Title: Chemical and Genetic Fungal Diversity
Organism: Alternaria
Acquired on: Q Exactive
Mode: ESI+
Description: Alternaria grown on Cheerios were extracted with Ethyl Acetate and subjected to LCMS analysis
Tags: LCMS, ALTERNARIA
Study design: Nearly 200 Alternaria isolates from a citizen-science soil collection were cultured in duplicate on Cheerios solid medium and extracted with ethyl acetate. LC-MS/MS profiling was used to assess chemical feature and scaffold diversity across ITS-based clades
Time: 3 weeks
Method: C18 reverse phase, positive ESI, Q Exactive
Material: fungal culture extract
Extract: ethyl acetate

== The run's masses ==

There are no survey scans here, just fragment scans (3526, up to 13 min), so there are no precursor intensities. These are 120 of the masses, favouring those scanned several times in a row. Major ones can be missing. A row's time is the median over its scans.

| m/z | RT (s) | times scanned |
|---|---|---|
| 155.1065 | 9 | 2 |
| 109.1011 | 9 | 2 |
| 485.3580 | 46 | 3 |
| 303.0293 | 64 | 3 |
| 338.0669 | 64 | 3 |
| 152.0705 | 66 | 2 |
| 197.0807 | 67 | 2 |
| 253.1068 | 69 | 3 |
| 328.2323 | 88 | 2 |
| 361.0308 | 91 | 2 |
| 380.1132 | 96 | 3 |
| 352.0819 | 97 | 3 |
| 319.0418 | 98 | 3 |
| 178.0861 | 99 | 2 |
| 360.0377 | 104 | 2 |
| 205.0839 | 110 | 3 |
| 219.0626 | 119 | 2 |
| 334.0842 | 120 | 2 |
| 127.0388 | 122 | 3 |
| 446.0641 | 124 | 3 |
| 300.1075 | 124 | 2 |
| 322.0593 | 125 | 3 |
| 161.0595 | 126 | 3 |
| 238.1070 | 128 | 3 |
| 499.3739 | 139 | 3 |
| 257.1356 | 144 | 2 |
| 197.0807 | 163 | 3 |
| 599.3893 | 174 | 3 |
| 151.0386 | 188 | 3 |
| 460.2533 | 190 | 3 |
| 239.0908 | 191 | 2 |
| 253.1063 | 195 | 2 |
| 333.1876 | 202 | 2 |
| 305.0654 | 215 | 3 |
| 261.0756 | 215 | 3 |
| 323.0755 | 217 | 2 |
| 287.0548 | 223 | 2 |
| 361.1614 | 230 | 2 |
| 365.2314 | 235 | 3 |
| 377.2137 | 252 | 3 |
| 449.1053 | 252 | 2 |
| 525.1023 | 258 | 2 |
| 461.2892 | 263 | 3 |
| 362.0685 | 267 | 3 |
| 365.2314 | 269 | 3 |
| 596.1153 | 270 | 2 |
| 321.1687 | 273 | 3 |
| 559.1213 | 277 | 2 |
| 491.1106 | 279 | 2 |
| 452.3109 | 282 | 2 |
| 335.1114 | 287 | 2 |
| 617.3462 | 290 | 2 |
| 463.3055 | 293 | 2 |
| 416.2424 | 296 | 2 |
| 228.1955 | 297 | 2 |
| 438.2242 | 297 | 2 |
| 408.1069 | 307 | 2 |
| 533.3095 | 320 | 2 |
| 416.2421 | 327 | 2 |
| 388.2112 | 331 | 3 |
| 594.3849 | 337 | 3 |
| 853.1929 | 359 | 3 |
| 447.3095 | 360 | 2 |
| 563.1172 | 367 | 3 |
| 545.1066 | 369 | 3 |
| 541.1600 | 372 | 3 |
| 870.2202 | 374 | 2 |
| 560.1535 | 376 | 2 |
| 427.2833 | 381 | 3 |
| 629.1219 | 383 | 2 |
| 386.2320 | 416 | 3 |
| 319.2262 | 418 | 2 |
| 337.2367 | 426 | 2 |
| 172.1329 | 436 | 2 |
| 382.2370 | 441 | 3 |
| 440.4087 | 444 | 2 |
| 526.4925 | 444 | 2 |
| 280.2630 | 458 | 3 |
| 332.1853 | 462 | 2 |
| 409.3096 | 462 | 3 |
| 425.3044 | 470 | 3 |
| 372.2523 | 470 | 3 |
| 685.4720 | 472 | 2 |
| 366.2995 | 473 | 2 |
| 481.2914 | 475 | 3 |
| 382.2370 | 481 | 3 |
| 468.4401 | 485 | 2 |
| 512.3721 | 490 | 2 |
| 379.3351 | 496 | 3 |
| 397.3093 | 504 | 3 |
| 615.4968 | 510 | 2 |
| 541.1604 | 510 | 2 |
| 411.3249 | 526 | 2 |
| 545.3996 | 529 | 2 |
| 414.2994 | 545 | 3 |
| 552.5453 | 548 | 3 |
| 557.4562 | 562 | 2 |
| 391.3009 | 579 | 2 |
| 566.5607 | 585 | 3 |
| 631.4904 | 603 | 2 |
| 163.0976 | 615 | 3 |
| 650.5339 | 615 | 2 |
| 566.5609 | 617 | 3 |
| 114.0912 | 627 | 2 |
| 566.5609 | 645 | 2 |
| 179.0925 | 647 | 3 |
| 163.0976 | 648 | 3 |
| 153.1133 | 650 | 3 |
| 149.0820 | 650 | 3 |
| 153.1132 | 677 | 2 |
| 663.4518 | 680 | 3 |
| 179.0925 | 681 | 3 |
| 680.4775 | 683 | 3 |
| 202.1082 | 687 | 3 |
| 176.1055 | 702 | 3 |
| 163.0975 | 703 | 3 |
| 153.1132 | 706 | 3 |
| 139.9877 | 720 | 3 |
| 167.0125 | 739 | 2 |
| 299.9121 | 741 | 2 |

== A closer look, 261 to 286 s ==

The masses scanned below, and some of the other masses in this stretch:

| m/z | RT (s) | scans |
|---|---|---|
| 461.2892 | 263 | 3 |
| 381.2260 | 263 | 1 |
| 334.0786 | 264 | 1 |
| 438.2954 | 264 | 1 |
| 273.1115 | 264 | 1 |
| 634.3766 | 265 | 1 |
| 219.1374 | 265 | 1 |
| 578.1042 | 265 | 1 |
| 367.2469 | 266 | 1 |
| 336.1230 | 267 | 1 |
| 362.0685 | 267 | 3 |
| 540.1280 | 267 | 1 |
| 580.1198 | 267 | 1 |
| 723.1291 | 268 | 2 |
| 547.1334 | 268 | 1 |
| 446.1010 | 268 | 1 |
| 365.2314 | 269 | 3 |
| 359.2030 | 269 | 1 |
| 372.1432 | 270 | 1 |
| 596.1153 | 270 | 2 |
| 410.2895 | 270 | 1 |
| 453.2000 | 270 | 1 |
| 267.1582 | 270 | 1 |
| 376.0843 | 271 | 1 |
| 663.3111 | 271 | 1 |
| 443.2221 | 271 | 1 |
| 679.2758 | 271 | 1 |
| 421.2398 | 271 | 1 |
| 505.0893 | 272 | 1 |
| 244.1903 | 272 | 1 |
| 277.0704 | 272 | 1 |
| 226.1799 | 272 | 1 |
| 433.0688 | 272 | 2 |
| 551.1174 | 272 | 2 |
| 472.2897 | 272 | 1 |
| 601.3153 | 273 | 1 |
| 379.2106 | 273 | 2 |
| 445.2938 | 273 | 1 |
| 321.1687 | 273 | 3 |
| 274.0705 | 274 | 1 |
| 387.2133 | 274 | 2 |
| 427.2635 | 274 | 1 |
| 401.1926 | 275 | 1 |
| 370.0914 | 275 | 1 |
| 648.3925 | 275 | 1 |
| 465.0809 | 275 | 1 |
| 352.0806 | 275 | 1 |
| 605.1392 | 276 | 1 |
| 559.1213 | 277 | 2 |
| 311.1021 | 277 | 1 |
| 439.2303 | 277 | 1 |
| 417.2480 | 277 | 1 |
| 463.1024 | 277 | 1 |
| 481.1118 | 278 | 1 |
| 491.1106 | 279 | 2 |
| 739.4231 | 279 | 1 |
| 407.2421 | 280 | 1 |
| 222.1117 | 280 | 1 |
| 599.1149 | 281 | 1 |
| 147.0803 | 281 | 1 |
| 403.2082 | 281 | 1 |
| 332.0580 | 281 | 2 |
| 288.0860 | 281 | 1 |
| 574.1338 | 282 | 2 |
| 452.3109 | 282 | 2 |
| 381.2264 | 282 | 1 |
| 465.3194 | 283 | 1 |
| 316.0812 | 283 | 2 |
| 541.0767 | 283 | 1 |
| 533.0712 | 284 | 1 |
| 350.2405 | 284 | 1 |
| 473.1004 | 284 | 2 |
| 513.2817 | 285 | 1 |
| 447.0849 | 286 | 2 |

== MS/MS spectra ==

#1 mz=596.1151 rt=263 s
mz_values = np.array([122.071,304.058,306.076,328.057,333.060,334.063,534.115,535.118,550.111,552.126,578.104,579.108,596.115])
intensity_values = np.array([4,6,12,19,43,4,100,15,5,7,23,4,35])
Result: C30H23NNaO11+; most likely C30H23NO11 as [M+Na]+. No structure assigned. (p = 0.99).
Annotated peaks:
m/z 596.115 C30H23NNaO11+ precursor
m/z 578.104 C30H21NNaO10+ (H2O lost)
m/z 552.126 C29H23NNaO9+ (CO2 lost)
m/z 550.111 C29H21NNaO9+ (CH2O2 lost)
m/z 534.115 C29H21NNaO8+ (CH2O3 lost)
m/z 333.060 C16H13O8+
m/z 328.057 C18H11NNaO4+
m/z 306.076 C18H12NO4+
m/z 304.058 C16H11NNaO4+

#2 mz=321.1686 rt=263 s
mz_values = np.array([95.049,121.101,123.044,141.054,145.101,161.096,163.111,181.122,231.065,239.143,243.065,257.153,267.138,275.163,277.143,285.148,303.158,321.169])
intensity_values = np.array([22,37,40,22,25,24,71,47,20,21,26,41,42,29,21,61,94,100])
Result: C18H25O5+; most likely C18H24O5 as [M+H]+. No structure assigned. (p = 0.94).
Annotated peaks:
m/z 321.169 C18H25O5+ precursor
m/z 303.158 C18H23O4+ (H2O lost)
m/z 285.148 C18H21O3+ (2 H2O lost)
m/z 277.143 C16H21O4+ (C2H4O lost)
m/z 275.163 C17H23O3+ (CH2O2 lost)
m/z 267.138 C18H19O2+ (3 H2O lost)
m/z 257.153 C17H21O2+ (CH2O2 + H2O lost)
m/z 239.143 C17H19O+
m/z 181.122 C11H17O2+
m/z 163.111 C11H15O+
m/z 161.096 C11H13O+
m/z 145.101 C11H13+
m/z 141.054 C7H9O3+
m/z 123.044 C7H7O2+
m/z 121.101 C9H13+
m/z 95.049 C6H7O+
Structure candidates for C18H24O5 [M+H]+, most likely first:
CC12CCC3C(CCC4(O)C(O)C(=O)C=CC34O)C1CCC2=O 4%
Tricycloalternarene L, CC(CCC(=O)O)C1=CCC2(C)OC3=C(CC12)C(=O)CCC3O 3%
Tricycloalternarene a, CC(CCC(=O)O)C1=CCC2(C)OC3=C(CC12)C(=O)C(O)CC3 3%
not listed 90%

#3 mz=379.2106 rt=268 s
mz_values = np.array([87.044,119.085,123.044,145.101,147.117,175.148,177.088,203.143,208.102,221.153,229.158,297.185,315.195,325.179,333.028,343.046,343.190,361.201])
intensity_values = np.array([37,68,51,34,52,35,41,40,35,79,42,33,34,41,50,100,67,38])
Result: Composition C21H31O6+; not identified further. (p = 1.00).
Annotated peaks:
m/z 361.201 C21H29O5+ (H2O lost)
m/z 343.190 C21H27O4+ (2 H2O lost)
m/z 325.179 C21H25O3+ (3 H2O lost)
m/z 315.195 C20H27O3+ (CH2O2 + H2O lost)
m/z 297.185 C20H25O2+
m/z 229.158 C16H21O+
m/z 221.153 C14H21O2+
m/z 203.143 C14H19O+
m/z 175.148 C13H19+
m/z 147.117 C11H15+
m/z 145.101 C11H13+
m/z 123.044 C7H7O2+
m/z 119.085 C9H11+
m/z 87.044 C4H7O2+

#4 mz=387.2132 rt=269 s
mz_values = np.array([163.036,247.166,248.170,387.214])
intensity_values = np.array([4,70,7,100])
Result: C21H32NaO5+; most likely C21H32O5 as [M+Na]+. No structure assigned. (p = 0.98).
Annotated peaks:
m/z 387.214 C21H32NaO5+ precursor
m/z 247.166 C14H24NaO2+
m/z 163.036 C7H8NaO3+
Structure candidates for C21H32O5 [M+Na]+, most likely first:
Talarolutin B, CC1CC(=O)C2=C(O1)OC1(C)CCC3C(C)(C)C(O)CC(O)C3(C)C1C2 22%
Tricycloalternarene 6a, CC(CCC(O)C(C)(C)O)C1=CCC2(C)OC3=C(CC12)C(=O)CCC3O 11%
Tricycloalternarene E, CC(CO)CCCC(C)C1=CCC2(C)OC3=C(CC12O)C(=O)C(O)CC3 11%
Tricycloalternarene 6b, CC(CCC(O)C(C)(C)O)C1=CCC2(C)OC3=C(CC12)C(=O)C(O)CC3 8%
not listed 48%

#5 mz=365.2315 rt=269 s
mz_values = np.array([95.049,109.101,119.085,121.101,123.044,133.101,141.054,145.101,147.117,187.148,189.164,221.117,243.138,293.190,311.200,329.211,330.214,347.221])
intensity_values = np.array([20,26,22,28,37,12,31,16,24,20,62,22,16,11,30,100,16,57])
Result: Appears at about the same time as scan 4, and together they fit one molecule, C21H32O5, as [M+Na]+ there and [M+H]+ here. So this ion is probably C21H33O5+.
Annotated peaks:
m/z 347.221 C21H31O4+ (H2O lost)
m/z 329.211 C21H29O3+ (2 H2O lost)
m/z 311.200 C21H27O2+ (3 H2O lost)
m/z 293.190 C21H25O+
m/z 221.117 C13H17O3+
m/z 189.164 C14H21+
m/z 187.148 C14H19+
m/z 147.117 C11H15+
m/z 145.101 C11H13+
m/z 141.054 C7H9O3+
m/z 133.101 C10H13+
m/z 123.044 C7H7O2+
m/z 121.101 C9H13+
m/z 119.085 C9H11+
m/z 109.101 C8H13+
m/z 95.049 C6H7O+

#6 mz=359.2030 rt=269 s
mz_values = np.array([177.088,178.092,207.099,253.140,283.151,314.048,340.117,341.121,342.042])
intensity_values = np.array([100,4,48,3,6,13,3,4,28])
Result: Composition C14H27N6O5+; not identified further. (p = 0.97). Class: Organonitrogen compounds.
Annotated peaks:
m/z 283.151 C11H19N6O3+ (C3H8O2 lost)
m/z 177.088 C7H9N6+

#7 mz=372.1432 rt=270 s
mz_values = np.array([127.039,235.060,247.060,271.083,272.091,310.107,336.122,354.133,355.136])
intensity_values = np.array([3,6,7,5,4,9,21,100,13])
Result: C20H22NO6+; most likely C20H21NO6 as [M+H]+. No structure assigned. (p = 0.96).
Annotated peaks:
m/z 354.133 C20H20NO5+ (H2O lost)
m/z 336.122 C20H18NO4+ (2 H2O lost)
m/z 310.107 C18H16NO4+ (C2H6O2 lost)
m/z 272.091 C15H14NO4+
m/z 247.060 C13H11O5+
m/z 235.060 C12H11O5+

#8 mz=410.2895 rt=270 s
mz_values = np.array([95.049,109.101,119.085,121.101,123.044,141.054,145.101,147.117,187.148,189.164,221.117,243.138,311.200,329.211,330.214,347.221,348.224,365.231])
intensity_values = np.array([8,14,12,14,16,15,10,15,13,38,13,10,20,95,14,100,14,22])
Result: C23H40NO5+; most likely C23H36O5 as [M+NH4]+. No structure assigned. (p = 0.96). Class: Prenol lipids.
Annotated peaks:
m/z 365.231 C21H33O5+ (C2H7N lost)
m/z 347.221 C21H31O4+
m/z 329.211 C21H29O3+
m/z 311.200 C21H27O2+
m/z 221.117 C13H17O3+
m/z 189.164 C14H21+
m/z 187.148 C14H19+
m/z 147.117 C11H15+
m/z 145.101 C11H13+
m/z 141.054 C7H9O3+
m/z 123.044 C7H7O2+
m/z 121.101 C9H13+
m/z 119.085 C9H11+
m/z 109.101 C8H13+
m/z 95.049 C6H7O+

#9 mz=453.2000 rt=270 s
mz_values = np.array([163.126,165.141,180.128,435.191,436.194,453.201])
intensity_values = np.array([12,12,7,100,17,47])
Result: Formula candidates: C25H29N2O6+, score 0.19. Mass differences fit H2O to 435.191.

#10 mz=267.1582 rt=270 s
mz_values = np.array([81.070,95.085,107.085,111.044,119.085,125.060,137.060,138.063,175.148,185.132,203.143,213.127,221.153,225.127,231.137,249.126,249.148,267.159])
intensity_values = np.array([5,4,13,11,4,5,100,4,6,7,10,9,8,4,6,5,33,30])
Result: Composition C15H23O4+; not identified further. (p = 1.00).
Annotated peaks:
m/z 267.159 C15H23O4+ precursor
m/z 249.148 C15H21O3+ (H2O lost)
m/z 231.137 C15H19O2+ (2 H2O lost)
m/z 221.153 C14H21O2+ (CH2O2 lost)
m/z 213.127 C15H17O+ (3 H2O lost)
m/z 203.143 C14H19O+ (CH2O2 + H2O lost)
m/z 185.132 C14H17+
m/z 175.148 C13H19+ (C2H4O4 lost)
m/z 137.060 C8H9O2+
m/z 125.060 C7H9O2+
m/z 111.044 C6H7O2+
m/z 107.085 C8H11+
m/z 81.070 C6H9+

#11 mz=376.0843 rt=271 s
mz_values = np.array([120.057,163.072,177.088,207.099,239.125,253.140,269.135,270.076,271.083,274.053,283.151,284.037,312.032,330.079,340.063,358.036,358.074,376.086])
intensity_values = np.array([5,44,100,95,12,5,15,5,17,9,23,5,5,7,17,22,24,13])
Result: Best ion formula, uncertain: C12H19NNaO11+. (p = 0.70).
Annotated peaks:
m/z 376.086 C12H19NNaO11+ precursor
m/z 358.074 C12H17NNaO10+ (H2O lost)
m/z 330.079 C11H17NNaO9+ (CH2O2 lost)
m/z 284.037 C9H11NNaO8+ (C3H8O3 lost)
m/z 274.053 C8H13NNaO8+
m/z 207.099 C10H16NaO3+
m/z 177.088 C9H14NaO2+
m/z 163.072 C8H12NaO2+

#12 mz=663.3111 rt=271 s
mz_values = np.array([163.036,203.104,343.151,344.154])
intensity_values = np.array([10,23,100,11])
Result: Appears at about the same time as scan 2, and together they fit one molecule, C18H24O5, as [M+H]+ there and [2M+Na]+ here. That would make the ion C36H48NaO10+.
Annotated peaks:
m/z 343.151 C18H24NaO5+
m/z 203.104 C11H16NaO2+
m/z 163.036 C7H8NaO3+

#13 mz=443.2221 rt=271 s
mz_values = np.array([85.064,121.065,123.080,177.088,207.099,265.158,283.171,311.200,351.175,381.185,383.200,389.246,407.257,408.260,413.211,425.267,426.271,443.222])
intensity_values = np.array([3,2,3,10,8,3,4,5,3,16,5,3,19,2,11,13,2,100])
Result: Composition C16H32N6NaO7+; not identified further. (p = 0.93).
Annotated peaks:
m/z 443.222 C16H32N6NaO7+ precursor
m/z 413.211 C15H30N6NaO6+ (CH2O lost)
m/z 383.200 C14H28N6NaO5+ (C2H4O2 lost)
m/z 381.185 C14H26N6NaO5+ (C2H6O2 lost)
m/z 351.175 C13H24N6NaO4+ (C3H8O3 lost)
m/z 283.171 C8H23N6O5+
m/z 123.080 C8H11O+
m/z 121.065 C8H9O+

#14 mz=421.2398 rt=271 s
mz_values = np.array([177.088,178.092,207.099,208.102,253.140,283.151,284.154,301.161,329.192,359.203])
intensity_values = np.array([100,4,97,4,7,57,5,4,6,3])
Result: Likely COCOCN(COC)c1nc(N(COC)COC)nc(N(COC)COC)n1 (C16H32N6O7, [M+H]+). (p = 0.76). Class: Organonitrogen compounds.
Annotated peaks:
m/z 329.192 C13H25N6O4+ (C3H8O3 lost)
m/z 301.161 C11H21N6O4+
m/z 207.099 C8H11N6O+
m/z 177.088 C7H9N6+
Structure candidates for C16H32N6O7 [M+H]+, most likely first:
COCOCN(COC)c1nc(N(COC)COC)nc(N(COC)COC)n1 76%
not listed 24%

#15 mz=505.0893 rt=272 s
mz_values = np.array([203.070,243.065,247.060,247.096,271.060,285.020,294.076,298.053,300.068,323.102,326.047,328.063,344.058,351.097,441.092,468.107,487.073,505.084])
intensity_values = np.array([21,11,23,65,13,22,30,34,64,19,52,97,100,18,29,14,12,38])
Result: Unknown.

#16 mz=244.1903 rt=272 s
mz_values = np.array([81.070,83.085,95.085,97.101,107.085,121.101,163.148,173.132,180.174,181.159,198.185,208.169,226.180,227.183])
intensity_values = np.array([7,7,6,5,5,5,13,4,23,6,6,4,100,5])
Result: C13H26NO3+; most likely C13H25NO3 as [M+H]+. No structure assigned. (p = 0.98). Class: Fatty Acyls.
Annotated peaks:
m/z 226.180 C13H24NO2+ (H2O lost)
m/z 208.169 C13H22NO+ (2 H2O lost)
m/z 198.185 C12H24NO+ (CH2O2 lost)
m/z 181.159 C12H21O+ (CH5NO2 lost)
m/z 180.174 C12H22N+ (CH2O2 + H2O lost)
m/z 173.132 C13H17+
m/z 163.148 C12H19+
m/z 121.101 C9H13+
m/z 107.085 C8H11+
m/z 97.101 C7H13+
m/z 95.085 C7H11+
m/z 83.085 C6H11+
m/z 81.070 C6H9+
Structure candidates for C13H25NO3 [M+H]+, most likely first:
13-amino-13-oxotridecanoic acid, NC(=O)CCCCCCCCCCCC(=O)O (in silico) 21%
not listed 79%

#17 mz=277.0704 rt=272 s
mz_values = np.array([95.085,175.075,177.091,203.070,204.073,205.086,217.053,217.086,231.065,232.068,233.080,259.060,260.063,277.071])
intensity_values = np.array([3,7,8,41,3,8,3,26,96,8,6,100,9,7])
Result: C14H13O6+; most likely C14H12O6 as [M+H]+. No structure assigned. (p = 0.94).
Annotated peaks:
m/z 277.071 C14H13O6+ precursor
m/z 259.060 C14H11O5+ (H2O lost)
m/z 233.080 C13H13O4+ (CO2 lost)
m/z 231.065 C13H11O4+ (CH2O2 lost)
m/z 205.086 C12H13O3+ (C2O3 lost)
m/z 203.070 C12H11O3+ (C2H2O3 lost)
m/z 177.091 C11H13O2+ (C3O4 lost)
m/z 175.075 C11H11O2+

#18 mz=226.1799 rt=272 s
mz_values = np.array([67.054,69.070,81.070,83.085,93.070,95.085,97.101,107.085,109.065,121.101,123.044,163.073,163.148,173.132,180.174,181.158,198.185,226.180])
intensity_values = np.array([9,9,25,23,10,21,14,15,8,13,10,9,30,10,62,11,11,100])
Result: Appears at about the same time as scan 16, and the two masses fit one molecule, C13H25NO3, as [M+H]+ there and [M+H-H2O]+ here. The ion is then C13H24NO2+.
Annotated peaks:
m/z 226.180 C13H24NO2+ precursor
m/z 198.185 C12H24NO+ (CO lost)
m/z 181.158 C12H21O+ (CH3NO lost)
m/z 180.174 C12H22N+ (CH2O2 lost)
m/z 173.132 C13H17+ (2 H2O + NH3 lost)
m/z 163.148 C12H19+ (CH5NO2 lost)
m/z 123.044 C7H7O2+
m/z 121.101 C9H13+
m/z 109.065 C7H9O+
m/z 107.085 C8H11+
m/z 97.101 C7H13+
m/z 95.085 C7H11+
m/z 93.070 C7H9+
m/z 83.085 C6H11+
m/z 81.070 C6H9+
m/z 69.070 C5H9+
m/z 67.054 C5H7+

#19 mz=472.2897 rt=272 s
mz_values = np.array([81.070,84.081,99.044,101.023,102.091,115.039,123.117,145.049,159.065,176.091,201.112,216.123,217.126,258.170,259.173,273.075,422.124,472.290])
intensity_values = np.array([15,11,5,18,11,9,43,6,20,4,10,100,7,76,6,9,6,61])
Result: Best ion formula, uncertain: C24H42NO8+. This scan alone may not settle the call. (p = 0.78).
Annotated peaks:
m/z 472.290 C24H42NO8+ precursor
m/z 258.170 C13H24NO4+
m/z 216.123 C10H18NO4+
m/z 201.112 C10H17O4+
m/z 176.091 C7H14NO4+
m/z 159.065 C7H11O4+
m/z 145.049 C6H9O4+
m/z 123.117 C9H15+
m/z 115.039 C5H7O3+
m/z 102.091 C5H12NO+
m/z 101.023 C4H5O3+
m/z 99.044 C5H7O2+
m/z 84.081 C5H10N+
m/z 81.070 C6H9+

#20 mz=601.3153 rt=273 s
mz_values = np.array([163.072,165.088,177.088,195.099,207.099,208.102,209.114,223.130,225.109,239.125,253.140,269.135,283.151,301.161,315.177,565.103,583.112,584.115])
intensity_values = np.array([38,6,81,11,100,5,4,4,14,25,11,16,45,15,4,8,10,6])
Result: Formula candidates: C32H50NaO7S+, score 0.10.

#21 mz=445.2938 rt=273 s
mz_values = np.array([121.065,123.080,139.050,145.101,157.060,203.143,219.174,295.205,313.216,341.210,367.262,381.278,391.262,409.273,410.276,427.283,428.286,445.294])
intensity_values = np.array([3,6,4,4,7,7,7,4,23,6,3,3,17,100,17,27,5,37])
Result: Composition C27H41O5+; not identified further. (p = 1.00).
Annotated peaks:
m/z 445.294 C27H41O5+ precursor
m/z 427.283 C27H39O4+ (H2O lost)
m/z 409.273 C27H37O3+ (2 H2O lost)
m/z 391.262 C27H35O2+ (3 H2O lost)
m/z 341.210 C22H29O3+
m/z 313.216 C21H29O2+
m/z 219.174 C15H23O+
m/z 203.143 C14H19O+
m/z 123.080 C8H11O+

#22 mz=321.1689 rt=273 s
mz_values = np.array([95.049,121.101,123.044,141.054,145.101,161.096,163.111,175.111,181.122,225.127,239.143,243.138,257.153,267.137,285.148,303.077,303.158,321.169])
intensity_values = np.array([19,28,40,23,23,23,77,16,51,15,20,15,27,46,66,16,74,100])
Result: C18H25O5+; most likely C18H24O5 as [M+H]+. No structure assigned. (p = 0.97).
Annotated peaks:
m/z 321.169 C18H25O5+ precursor
m/z 303.158 C18H23O4+ (H2O lost)
m/z 285.148 C18H21O3+ (2 H2O lost)
m/z 267.137 C18H19O2+ (3 H2O lost)
m/z 257.153 C17H21O2+ (CH2O2 + H2O lost)
m/z 243.138 C16H19O2+ (C2H6O3 lost)
m/z 239.143 C17H19O+
m/z 225.127 C16H17O+
m/z 181.122 C11H17O2+
m/z 175.111 C12H15O+
m/z 163.111 C11H15O+
m/z 161.096 C11H13O+
m/z 145.101 C11H13+
m/z 141.054 C7H9O3+
m/z 123.044 C7H7O2+
m/z 121.101 C9H13+
m/z 95.049 C6H7O+
Structure candidates for C18H24O5 [M+H]+, most likely first:
CC12CCC3C(CCC4(O)C(O)C(=O)C=CC34O)C1CCC2=O 4%
Tricycloalternarene L, CC(CCC(=O)O)C1=CCC2(C)OC3=C(CC12)C(=O)CCC3O 3%
Tricycloalternarene a, CC(CCC(=O)O)C1=CCC2(C)OC3=C(CC12)C(=O)C(O)CC3 3%
not listed 90%

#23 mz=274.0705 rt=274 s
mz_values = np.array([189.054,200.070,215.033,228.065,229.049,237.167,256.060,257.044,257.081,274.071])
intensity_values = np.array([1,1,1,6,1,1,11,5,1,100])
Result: C14H12NO5+; most likely C14H11NO5 as [M+H]+. No structure assigned. (p = 0.86).
Annotated peaks:
m/z 274.071 C14H12NO5+ precursor
m/z 257.044 C14H9O5+ (NH3 lost)
m/z 256.060 C14H10NO4+ (H2O lost)
m/z 229.049 C13H9O4+ (CH3NO lost)
m/z 228.065 C13H10NO3+ (CH2O2 lost)
m/z 215.033 C12H7O4+ (C2H5NO lost)
m/z 200.070 C12H10NO2+ (C2H2O3 lost)
m/z 189.054 C11H9O3+ (C3H3NO2 lost)

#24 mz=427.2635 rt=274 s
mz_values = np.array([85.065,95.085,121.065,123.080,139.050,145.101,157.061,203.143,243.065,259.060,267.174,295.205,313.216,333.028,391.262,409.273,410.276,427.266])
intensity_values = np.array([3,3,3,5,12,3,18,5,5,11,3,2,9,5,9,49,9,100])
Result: By mass alone: 157.061 C6H9N2O3+, 145.101 C11H13+, 139.050 C6H7N2O2+, 123.080 C8H11O+, 121.065 C8H9O+, 95.085 C7H11+, 85.065 C5H9O+.

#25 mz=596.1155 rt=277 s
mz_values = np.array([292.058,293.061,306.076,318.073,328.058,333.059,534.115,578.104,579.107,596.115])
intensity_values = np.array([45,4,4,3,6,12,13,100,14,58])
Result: C30H23NNaO11+; most likely C30H23NO11 as [M+Na]+. No structure assigned. (p = 0.93).
Annotated peaks:
m/z 596.115 C30H23NNaO11+ precursor
m/z 578.104 C30H21NNaO10+ (H2O lost)
m/z 534.115 C29H21NNaO8+ (CH2O3 lost)
m/z 333.059 C16H13O8+
m/z 328.058 C18H11NNaO4+
m/z 292.058 C15H11NNaO4+

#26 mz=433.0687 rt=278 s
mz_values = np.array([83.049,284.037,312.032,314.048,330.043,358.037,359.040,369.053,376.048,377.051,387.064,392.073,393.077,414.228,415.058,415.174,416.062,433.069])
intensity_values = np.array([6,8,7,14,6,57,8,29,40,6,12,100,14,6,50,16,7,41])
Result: C19H17N2O8S+; most likely C19H16N2O8S as [M+H]+. No structure assigned. This scan alone may not settle the call. (p = 0.71).
Annotated peaks:
m/z 433.069 C19H17N2O8S+ precursor
m/z 415.058 C19H15N2O7S+ (H2O lost)
m/z 387.064 C18H15N2O6S+ (CH2O2 lost)
m/z 376.048 C17H14NO7S+ (C2H3NO lost)
m/z 369.053 C18H13N2O5S+ (CH2O2 + H2O lost)
m/z 358.037 C17H12NO6S+ (C2H5NO2 lost)
m/z 330.043 C16H12NO5S+
m/z 314.048 C16H12NO4S+
m/z 312.032 C16H10NO4S+
m/z 284.037 C15H10NO3S+
m/z 83.049 C5H7O+

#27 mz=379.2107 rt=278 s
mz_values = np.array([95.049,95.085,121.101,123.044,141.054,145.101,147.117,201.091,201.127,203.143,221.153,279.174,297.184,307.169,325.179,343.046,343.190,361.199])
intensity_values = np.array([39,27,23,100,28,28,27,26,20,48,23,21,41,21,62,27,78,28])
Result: C21H31O6+; most likely C21H30O6 as [M+H]+. No structure assigned. (p = 0.93).
Annotated peaks:
m/z 343.190 C21H27O4+ (2 H2O lost)
m/z 325.179 C21H25O3+ (3 H2O lost)
m/z 307.169 C21H23O2+
m/z 297.184 C20H25O2+
m/z 279.174 C20H23O+
m/z 221.153 C14H21O2+
m/z 203.143 C14H19O+
m/z 201.127 C14H17O+
m/z 201.091 C13H13O2+
m/z 147.117 C11H15+
m/z 145.101 C11H13+
m/z 141.054 C7H9O3+
m/z 123.044 C7H7O2+
m/z 121.101 C9H13+
m/z 95.085 C7H11+
m/z 95.049 C6H7O+

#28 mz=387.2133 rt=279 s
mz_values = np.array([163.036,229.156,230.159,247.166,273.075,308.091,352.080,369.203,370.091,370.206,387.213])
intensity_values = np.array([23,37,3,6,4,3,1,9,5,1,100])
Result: C21H32NaO5+; most likely C21H32O5 as [M+Na]+. No structure assigned. This scan alone may not settle the call. (p = 0.92).
Annotated peaks:
m/z 387.213 C21H32NaO5+ precursor
m/z 369.203 C21H30NaO4+ (H2O lost)
m/z 247.166 C14H24NaO2+
m/z 229.156 C14H22NaO+
m/z 163.036 C7H8NaO3+

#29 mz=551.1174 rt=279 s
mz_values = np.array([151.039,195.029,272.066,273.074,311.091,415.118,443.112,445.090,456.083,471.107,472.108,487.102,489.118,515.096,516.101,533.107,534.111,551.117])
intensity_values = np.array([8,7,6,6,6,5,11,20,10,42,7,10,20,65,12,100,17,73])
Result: C28H23O12+; most likely C28H22O12 as [M+H]+. No structure assigned. (p = 0.90).
Annotated peaks:
m/z 551.117 C28H23O12+ precursor
m/z 533.107 C28H21O11+ (H2O lost)
m/z 515.096 C28H19O10+ (2 H2O lost)
m/z 489.118 C27H21O9+ (CH2O3 lost)
m/z 487.102 C27H19O9+ (CH2O2 + H2O lost)
m/z 471.107 C27H19O8+ (CH4O4 lost)
m/z 456.083 C26H16O8+•
m/z 445.090 C25H17O8+
m/z 443.112 C26H19O7+
m/z 415.118 C25H19O6+
m/z 311.091 C18H15O5+
m/z 195.029 C9H7O5+
m/z 151.039 C8H7O3+

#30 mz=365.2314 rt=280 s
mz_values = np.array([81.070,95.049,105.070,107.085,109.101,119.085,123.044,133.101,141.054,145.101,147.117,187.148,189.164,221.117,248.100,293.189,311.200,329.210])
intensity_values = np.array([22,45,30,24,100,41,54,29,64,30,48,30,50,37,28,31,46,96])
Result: Elutes with scan 4, and together they fit one molecule, C21H32O5, as [M+Na]+ there and [M+H]+ here. That would make the ion C21H33O5+.
Annotated peaks:
m/z 329.210 C21H29O3+ (2 H2O lost)
m/z 311.200 C21H27O2+ (3 H2O lost)
m/z 293.189 C21H25O+
m/z 221.117 C13H17O3+
m/z 189.164 C14H21+
m/z 187.148 C14H19+
m/z 147.117 C11H15+
m/z 145.101 C11H13+
m/z 141.054 C7H9O3+
m/z 133.101 C10H13+
m/z 123.044 C7H7O2+
m/z 119.085 C9H11+
m/z 109.101 C8H13+
m/z 107.085 C8H11+
m/z 105.070 C8H9+
m/z 95.049 C6H7O+
m/z 81.070 C6H9+

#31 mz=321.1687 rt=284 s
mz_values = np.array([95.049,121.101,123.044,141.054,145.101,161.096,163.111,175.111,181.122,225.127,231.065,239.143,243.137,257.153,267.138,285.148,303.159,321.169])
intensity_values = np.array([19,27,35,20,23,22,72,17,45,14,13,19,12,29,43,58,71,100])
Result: C18H25O5+; most likely C18H24O5 as [M+H]+. No structure assigned. (p = 0.97).
Annotated peaks:
m/z 321.169 C18H25O5+ precursor
m/z 303.159 C18H23O4+ (H2O lost)
m/z 285.148 C18H21O3+ (2 H2O lost)
m/z 267.138 C18H19O2+ (3 H2O lost)
m/z 257.153 C17H21O2+ (CH2O2 + H2O lost)
m/z 243.137 C16H19O2+ (C2H6O3 lost)
m/z 239.143 C17H19O+
m/z 225.127 C16H17O+
m/z 181.122 C11H17O2+
m/z 175.111 C12H15O+
m/z 163.111 C11H15O+
m/z 161.096 C11H13O+
m/z 145.101 C11H13+
m/z 141.054 C7H9O3+
m/z 123.044 C7H7O2+
m/z 121.101 C9H13+
m/z 95.049 C6H7O+
Structure candidates for C18H24O5 [M+H]+, most likely first:
CC12CCC3C(CCC4(O)C(O)C(=O)C=CC34O)C1CCC2=O 4%
Tricycloalternarene L, CC(CCC(=O)O)C1=CCC2(C)OC3=C(CC12)C(=O)CCC3O 3%
Tricycloalternarene a, CC(CCC(=O)O)C1=CCC2(C)OC3=C(CC12)C(=O)C(O)CC3 3%
not listed 90%

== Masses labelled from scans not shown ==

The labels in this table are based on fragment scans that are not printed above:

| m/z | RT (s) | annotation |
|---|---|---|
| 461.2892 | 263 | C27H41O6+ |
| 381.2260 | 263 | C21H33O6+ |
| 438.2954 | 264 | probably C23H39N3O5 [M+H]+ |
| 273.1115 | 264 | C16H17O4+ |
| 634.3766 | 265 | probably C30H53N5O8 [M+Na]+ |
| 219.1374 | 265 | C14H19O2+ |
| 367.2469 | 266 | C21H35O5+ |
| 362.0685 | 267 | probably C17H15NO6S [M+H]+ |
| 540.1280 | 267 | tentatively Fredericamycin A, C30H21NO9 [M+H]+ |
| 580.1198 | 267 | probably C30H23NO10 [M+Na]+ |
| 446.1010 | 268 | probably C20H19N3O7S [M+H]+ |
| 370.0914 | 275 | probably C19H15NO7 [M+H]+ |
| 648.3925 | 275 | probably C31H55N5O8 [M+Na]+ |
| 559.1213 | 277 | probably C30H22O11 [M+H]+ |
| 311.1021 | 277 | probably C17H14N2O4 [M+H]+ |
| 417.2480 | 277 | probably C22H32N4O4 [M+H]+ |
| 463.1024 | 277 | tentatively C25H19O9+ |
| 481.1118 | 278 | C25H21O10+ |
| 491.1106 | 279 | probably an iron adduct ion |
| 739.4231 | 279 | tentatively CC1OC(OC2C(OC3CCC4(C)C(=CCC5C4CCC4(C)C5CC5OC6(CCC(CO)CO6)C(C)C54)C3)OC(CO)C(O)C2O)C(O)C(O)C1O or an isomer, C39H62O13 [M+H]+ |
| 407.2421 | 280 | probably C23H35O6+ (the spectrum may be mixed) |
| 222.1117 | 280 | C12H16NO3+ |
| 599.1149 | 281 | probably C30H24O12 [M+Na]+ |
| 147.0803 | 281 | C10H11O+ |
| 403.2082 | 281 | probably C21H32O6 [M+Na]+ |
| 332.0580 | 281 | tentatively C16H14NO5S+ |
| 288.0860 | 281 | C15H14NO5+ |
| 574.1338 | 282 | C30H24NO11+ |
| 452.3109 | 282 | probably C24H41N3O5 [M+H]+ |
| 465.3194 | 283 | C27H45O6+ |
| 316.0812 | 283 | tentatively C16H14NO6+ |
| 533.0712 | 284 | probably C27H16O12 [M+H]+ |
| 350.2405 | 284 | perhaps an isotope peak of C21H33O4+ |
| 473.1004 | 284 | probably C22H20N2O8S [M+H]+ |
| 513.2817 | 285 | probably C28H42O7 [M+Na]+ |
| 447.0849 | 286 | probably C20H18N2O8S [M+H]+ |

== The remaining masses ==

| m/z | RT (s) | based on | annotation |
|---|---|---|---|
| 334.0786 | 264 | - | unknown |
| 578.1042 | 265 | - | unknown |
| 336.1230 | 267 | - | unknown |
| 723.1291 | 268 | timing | probably [2M+H]+ of the molecule that gives 362.0685 (C17H15NO6S) |
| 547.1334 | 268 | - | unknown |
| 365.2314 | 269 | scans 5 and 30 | probably C21H32O5 [M+H]+ |
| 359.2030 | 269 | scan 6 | C14H27N6O5+ |
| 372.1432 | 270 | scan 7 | probably C20H21NO6 [M+H]+ |
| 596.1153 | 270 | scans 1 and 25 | probably C30H23NO11 [M+Na]+ |
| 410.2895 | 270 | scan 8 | probably C23H36O5 [M+NH4]+ |
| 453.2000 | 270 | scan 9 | unknown |
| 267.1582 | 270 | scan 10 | C15H23O4+ |
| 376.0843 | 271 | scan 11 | tentatively C12H19NNaO11+ |
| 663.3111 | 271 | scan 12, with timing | probably [2M+Na]+ of the molecule that gives 321.1687 (C18H24O5) |
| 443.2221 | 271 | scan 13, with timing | probably [M+Na]+ of the molecule that gives 421.2398 (likely COCOCN(COC)c1nc(N(COC)COC)nc(N(COC)COC)n1), usually a lab contaminant |
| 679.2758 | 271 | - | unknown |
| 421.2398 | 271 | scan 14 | likely COCOCN(COC)c1nc(N(COC)COC)nc(N(COC)COC)n1, C16H32N6O7 [M+H]+, usually a lab contaminant |
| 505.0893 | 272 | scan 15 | unknown |
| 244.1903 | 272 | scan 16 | probably C13H25NO3 [M+H]+ |
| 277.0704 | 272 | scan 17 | probably C14H12O6 [M+H]+ |
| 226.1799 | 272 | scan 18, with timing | probably [M+H-H2O]+ of the molecule that gives 244.1903 (C13H25NO3) |
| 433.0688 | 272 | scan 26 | probably C19H16N2O8S [M+H]+ |
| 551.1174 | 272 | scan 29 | probably C28H22O12 [M+H]+ |
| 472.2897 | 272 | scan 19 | tentatively C24H42NO8+ |
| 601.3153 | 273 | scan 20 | unknown |
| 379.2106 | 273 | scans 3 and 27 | probably C21H30O6 [M+H]+ |
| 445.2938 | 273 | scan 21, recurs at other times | C27H41O5+ (perhaps background, or a peak's tail) |
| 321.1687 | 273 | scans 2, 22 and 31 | probably C18H24O5 [M+H]+ |
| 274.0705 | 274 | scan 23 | probably C14H11NO5 [M+H]+ |
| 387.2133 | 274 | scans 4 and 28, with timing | probably [M+Na]+ of the molecule that gives 365.2314 (C21H32O5) |
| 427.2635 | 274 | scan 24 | unknown |
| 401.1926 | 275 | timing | probably [M+Na]+ of the molecule that gives 379.2106 (C21H30O6) |
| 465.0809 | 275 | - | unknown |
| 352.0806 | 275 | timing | probably [M+H-H2O]+ of the molecule that gives 370.0914 (C19H15NO7) |
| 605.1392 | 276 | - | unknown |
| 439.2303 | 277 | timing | probably [M+Na]+ of the molecule that gives 417.2480 (C22H32N4O4) |
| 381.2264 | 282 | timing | probably [M+H]+ of the molecule that gives 403.2082 (C21H32O6) |
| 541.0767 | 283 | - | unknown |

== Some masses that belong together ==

- At 267 s, 2 masses probably come from one molecule, C17H15NO6S: 362.0685 [M+H]+ and 723.1291 [2M+H]+.
- At 269 s, 2 masses probably come from one molecule, C21H32O5: 365.2314 [M+H]+ and 387.2133 [M+Na]+.
- At 271 s, 2 masses probably come from one molecule, likely COCOCN(COC)c1nc(N(COC)COC)nc(N(COC)COC)n1 (C16H32N6O7), usually a lab contaminant: 421.2398 [M+H]+ and 443.2221 [M+Na]+.
- At 272 s, 2 masses probably come from one molecule, C13H25NO3: 244.1903 [M+H]+ and 226.1799 [M+H-H2O]+.
- At 273 s, 2 masses probably come from one molecule, C21H30O6: 379.2106 [M+H]+ and 401.1926 [M+Na]+.
- At 273 s, 2 masses probably come from one molecule, C18H24O5: 321.1687 [M+H]+ and 663.3111 [2M+Na]+.
- At 275 s, 2 masses probably come from one molecule, C19H15NO7: 370.0914 [M+H]+ and 352.0806 [M+H-H2O]+.
- At 277 s, 2 masses probably come from one molecule, C22H32N4O4: 417.2480 [M+H]+ and 439.2303 [M+Na]+.
- At 281 s, 2 masses probably come from one molecule, C21H32O6: 403.2082 [M+Na]+ and 381.2264 [M+H]+.